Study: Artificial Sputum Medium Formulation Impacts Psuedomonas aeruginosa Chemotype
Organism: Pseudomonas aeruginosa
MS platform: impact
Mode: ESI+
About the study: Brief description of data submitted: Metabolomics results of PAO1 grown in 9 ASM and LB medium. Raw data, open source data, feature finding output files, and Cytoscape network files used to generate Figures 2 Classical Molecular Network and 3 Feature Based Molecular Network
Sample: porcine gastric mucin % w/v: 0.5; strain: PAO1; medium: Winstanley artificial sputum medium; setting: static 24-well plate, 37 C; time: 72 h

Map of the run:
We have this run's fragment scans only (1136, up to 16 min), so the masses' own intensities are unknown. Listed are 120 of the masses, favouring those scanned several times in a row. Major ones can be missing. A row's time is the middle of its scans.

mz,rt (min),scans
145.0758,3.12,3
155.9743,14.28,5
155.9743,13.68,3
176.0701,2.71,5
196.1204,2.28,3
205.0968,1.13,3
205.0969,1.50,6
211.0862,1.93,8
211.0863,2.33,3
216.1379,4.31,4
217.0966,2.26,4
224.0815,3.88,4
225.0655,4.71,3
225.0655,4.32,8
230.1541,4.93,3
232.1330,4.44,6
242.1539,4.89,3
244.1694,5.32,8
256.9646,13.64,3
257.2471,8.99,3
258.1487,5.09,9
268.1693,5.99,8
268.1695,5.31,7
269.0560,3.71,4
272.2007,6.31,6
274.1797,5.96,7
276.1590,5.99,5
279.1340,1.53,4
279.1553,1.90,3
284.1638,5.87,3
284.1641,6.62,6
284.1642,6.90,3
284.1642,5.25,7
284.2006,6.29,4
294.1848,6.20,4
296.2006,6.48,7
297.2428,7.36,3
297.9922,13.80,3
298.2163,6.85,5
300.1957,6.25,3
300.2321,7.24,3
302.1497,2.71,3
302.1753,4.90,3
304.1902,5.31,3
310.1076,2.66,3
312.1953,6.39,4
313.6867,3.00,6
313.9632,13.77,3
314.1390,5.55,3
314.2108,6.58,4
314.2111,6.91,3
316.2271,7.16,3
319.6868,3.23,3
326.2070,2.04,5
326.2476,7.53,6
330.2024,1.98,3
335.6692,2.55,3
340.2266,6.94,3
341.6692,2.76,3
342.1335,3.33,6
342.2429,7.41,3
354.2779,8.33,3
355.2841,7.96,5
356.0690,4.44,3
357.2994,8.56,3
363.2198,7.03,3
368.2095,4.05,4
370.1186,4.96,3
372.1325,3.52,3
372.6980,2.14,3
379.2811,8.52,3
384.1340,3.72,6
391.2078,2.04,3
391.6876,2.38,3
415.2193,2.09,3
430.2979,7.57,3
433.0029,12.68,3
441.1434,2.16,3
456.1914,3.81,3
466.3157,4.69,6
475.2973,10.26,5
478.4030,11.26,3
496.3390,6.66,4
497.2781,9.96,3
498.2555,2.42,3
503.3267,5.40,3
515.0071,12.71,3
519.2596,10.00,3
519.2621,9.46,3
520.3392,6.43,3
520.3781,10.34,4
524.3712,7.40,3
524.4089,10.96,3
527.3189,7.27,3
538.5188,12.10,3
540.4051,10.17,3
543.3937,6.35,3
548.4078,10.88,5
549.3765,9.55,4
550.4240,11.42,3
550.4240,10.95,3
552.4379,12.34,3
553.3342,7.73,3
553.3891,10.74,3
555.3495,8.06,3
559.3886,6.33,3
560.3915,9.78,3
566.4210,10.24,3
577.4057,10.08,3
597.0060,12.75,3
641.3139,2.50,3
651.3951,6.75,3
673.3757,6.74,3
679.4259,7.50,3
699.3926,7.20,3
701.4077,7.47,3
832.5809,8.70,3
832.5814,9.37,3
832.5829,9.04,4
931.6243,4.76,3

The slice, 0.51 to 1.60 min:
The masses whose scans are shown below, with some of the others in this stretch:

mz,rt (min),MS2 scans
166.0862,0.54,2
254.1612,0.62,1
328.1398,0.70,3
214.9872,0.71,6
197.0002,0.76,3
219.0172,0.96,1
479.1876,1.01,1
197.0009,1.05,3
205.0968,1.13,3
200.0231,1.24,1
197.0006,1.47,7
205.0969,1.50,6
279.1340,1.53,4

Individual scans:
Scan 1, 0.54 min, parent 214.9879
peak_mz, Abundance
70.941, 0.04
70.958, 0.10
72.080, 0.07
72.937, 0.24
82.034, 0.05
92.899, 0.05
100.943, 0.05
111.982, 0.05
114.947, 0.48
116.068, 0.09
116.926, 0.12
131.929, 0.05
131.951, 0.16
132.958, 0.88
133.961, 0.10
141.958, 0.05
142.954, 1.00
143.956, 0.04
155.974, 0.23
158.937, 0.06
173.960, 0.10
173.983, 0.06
Reads as inorganic or metal-containing ion.

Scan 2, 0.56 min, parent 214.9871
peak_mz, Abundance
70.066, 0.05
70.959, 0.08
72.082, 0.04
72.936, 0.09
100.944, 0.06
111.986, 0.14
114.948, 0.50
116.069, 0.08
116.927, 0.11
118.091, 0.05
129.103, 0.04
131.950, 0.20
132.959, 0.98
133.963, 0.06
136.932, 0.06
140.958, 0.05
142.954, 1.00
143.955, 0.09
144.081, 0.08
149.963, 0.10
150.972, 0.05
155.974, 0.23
Reads as inorganic or metal-containing ion.

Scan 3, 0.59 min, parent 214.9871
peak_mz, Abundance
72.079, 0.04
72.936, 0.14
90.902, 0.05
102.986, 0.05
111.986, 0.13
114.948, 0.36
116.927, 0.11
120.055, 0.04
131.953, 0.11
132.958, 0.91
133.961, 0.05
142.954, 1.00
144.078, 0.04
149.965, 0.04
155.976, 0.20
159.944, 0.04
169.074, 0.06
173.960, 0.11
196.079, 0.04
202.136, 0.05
Reads as inorganic or metal-containing ion.

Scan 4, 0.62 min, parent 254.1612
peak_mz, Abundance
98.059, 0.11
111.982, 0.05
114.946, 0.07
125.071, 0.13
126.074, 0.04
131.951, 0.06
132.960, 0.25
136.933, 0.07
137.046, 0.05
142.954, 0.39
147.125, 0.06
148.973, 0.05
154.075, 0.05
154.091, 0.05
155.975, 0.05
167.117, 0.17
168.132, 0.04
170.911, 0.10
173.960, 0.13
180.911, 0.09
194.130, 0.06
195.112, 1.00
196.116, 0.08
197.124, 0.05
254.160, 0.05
Likely formula C11H19N5O2 ([M+H]+, ion C11H20N5O2+). A better scan would help confirm this.
Possible structures for C11H19N5O2 [M+H]+ (probability):
- Verpacamide A, NC(N)=NCCCC1NC(=O)C2CCCN2C1=O (0.25)
- not listed (0.75)
Fragment ions:
- m/z 98.059 C5H8NO+
- m/z 125.071 C6H9N2O+
- m/z 137.046 C5H5N4O+
- m/z 167.117 C9H15N2O+ (C2H5N3O lost)
- m/z 195.112 C10H15N2O2+ (CH5N3 lost)
- m/z 254.160 precursor

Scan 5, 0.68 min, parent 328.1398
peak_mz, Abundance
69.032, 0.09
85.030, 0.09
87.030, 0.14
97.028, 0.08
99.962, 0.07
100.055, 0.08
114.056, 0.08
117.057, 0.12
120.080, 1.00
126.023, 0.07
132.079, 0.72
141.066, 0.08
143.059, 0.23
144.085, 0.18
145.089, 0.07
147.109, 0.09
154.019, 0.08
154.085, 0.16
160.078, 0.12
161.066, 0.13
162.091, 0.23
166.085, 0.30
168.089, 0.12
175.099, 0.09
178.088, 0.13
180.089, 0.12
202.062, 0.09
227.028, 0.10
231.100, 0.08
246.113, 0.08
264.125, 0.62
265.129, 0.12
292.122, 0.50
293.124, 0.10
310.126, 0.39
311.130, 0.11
Best ion formula, uncertain: C15H22NO7+. A better scan would help confirm this.

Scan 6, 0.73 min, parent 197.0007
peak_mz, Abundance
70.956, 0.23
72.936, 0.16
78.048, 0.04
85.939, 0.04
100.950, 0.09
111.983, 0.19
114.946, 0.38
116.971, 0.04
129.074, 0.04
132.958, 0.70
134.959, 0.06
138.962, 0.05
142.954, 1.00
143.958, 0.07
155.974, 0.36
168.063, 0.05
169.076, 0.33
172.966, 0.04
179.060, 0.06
Reads as inorganic or metal-containing ion.

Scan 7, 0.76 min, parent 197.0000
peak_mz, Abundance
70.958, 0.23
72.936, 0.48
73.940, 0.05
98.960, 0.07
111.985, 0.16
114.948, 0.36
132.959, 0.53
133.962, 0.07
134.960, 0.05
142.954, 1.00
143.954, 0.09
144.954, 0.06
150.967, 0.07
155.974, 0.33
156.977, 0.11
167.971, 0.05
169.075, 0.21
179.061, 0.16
Reads as inorganic or metal-containing ion.

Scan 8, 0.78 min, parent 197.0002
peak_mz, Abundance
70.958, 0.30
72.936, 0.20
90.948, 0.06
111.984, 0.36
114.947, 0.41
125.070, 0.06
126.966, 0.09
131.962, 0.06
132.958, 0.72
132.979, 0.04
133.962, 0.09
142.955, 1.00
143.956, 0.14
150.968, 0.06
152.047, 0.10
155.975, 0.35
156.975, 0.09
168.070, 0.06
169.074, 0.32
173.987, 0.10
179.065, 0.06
Reads as inorganic or metal-containing ion.

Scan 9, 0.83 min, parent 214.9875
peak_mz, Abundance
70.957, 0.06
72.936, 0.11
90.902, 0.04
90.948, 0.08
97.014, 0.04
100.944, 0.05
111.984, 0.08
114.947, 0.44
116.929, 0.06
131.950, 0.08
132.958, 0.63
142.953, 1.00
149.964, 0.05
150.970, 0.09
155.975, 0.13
Reads as inorganic or metal-containing ion.

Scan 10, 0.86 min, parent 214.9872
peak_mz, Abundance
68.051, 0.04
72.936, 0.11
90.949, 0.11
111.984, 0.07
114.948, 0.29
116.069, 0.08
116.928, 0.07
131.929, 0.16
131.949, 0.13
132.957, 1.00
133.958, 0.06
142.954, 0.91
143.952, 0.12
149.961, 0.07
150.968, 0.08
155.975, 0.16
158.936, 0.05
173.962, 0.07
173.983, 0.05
Reads as inorganic or metal-containing ion.

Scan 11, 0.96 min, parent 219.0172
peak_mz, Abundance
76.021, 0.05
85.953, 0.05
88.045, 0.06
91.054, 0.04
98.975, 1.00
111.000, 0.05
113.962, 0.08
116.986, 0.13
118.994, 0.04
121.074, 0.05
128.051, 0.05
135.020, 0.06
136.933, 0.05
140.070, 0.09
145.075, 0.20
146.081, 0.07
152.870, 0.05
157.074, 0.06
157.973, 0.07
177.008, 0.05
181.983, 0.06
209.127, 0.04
Reads as inorganic or metal-containing ion.

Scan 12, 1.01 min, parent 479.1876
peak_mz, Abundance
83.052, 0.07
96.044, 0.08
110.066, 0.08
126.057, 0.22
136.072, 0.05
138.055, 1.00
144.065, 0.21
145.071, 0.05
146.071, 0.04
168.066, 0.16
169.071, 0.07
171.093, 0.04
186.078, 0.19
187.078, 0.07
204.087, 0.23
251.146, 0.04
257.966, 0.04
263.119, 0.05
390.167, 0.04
[M+H-H2O]+ of C19H32N2O13; probably (NAG)(NAM)-None, CC(=O)NC1C(OC2C(CO)OC(O)C(NC(C)=O)C2OC(C)C(=O)O)OC(CO)C(O)C1O or a near isomer. Class: Organooxygen compounds.
Possible structures (probability):
- (NAG)(NAM)-None, CC(=O)NC1C(OC2C(CO)OC(O)C(NC(C)=O)C2OC(C)C(=O)O)OC(CO)C(O)C1O as [M+H-H2O]+ (0.45)
- (NAG)(anNAM)-None, CC(=O)NC1C(OC2C3COC(O3)C(NC(C)=O)C2OC(C)C(=O)O)OC(CO)C(O)C1O as [M+H]+ (0.07)
- beta-MurNAc-(1->4)-GlcpNAc, CC(=O)NC1C(O)OC(CO)C(OC2OC(CO)C(O)C(OC(C)C(=O)O)C2NC(C)=O)C1O as [M+H-H2O]+ (0.07)
- CC(=O)NC1C(OC(=O)C(C)OC2C(O)C(CO)OC(O)C2NC(C)=O)OC(CO)C(O)C1O as [M+H-H2O]+ (0.03)
- not listed (0.38)
Fragment ions:
- m/z 96.044 C5H6NO+
- m/z 138.055 C7H8NO2+
- m/z 144.065 C6H10NO3+
- m/z 168.066 C8H10NO3+
- m/z 186.078 C11H10N2O+•

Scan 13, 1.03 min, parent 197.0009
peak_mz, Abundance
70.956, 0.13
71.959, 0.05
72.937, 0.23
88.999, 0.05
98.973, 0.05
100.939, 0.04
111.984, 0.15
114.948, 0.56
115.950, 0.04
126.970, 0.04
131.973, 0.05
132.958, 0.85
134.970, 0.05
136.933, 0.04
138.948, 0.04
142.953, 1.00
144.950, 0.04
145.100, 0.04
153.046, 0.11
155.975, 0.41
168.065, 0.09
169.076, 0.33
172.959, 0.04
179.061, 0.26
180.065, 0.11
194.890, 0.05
Reads as inorganic or metal-containing ion.

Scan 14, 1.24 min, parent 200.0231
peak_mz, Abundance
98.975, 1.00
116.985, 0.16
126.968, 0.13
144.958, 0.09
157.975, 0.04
Reads as inorganic or metal-containing ion.

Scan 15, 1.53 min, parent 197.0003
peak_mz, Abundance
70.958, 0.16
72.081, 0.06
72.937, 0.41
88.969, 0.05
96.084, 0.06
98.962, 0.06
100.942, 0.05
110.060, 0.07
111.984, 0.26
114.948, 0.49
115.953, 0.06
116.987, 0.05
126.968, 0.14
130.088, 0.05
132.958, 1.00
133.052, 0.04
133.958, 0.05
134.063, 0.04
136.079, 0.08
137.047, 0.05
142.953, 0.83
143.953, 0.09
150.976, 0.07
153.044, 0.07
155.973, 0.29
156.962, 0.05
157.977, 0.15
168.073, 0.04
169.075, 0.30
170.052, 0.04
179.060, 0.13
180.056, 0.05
Reads as inorganic or metal-containing ion.

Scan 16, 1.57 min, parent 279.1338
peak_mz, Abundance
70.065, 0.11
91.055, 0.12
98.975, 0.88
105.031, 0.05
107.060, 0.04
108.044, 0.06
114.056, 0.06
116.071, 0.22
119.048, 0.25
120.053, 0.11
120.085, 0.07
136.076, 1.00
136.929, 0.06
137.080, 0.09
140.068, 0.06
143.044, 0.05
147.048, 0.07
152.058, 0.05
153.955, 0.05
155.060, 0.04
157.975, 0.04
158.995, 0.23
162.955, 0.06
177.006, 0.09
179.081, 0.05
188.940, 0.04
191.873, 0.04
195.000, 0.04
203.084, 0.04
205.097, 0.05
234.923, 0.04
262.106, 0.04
[M+H]+ of C14H18N2O4; a weak lead is tyrosyl-proline, NC(Cc1ccc(O)cc1)C(=O)N1CCCC1C(=O)O or something close to it. Class: Carboxylic acids and derivatives.
Fragment ions:
- m/z 70.065 C4H8N+
- m/z 107.060 C6H7N2+
- m/z 108.044 C6H6NO+
- m/z 116.071 C5H10NO2+
- m/z 119.048 C8H7O+
- m/z 136.076 C8H10NO+
- m/z 143.044 C5H7N2O3+
- m/z 179.081 C9H11N2O2+
- m/z 205.097 C11H13N2O2+ (C3H6O2 lost)
- m/z 262.106 C14H16NO4+ (NH3 lost)

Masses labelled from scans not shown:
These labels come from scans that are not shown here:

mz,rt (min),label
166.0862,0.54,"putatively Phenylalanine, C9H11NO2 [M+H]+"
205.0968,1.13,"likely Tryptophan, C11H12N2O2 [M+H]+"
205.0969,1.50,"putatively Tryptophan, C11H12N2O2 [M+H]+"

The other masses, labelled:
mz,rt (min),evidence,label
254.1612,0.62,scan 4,probably C11H19N5O2 [M+H]+
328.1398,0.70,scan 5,tentatively C15H22NO7+
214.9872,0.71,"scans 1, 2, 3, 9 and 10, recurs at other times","probably an inorganic or metal-containing ion (perhaps background, or a peak's tail)"
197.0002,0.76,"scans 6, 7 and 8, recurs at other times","probably an inorganic or metal-containing ion (perhaps background, or a peak's tail)"
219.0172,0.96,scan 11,probably an inorganic or metal-containing ion
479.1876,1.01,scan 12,"likely (NAG)(NAM)-None or an isomer, C19H32N2O13 [M+H-H2O]+"
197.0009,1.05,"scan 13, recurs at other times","probably an inorganic or metal-containing ion (perhaps background, or a peak's tail)"
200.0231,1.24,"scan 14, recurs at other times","probably an inorganic or metal-containing ion (perhaps background, or a peak's tail)"
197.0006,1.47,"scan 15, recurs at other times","probably an inorganic or metal-containing ion (perhaps background, or a peak's tail)"
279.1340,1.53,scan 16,"tentatively tyrosyl-proline or an isomer, C14H18N2O4 [M+H]+"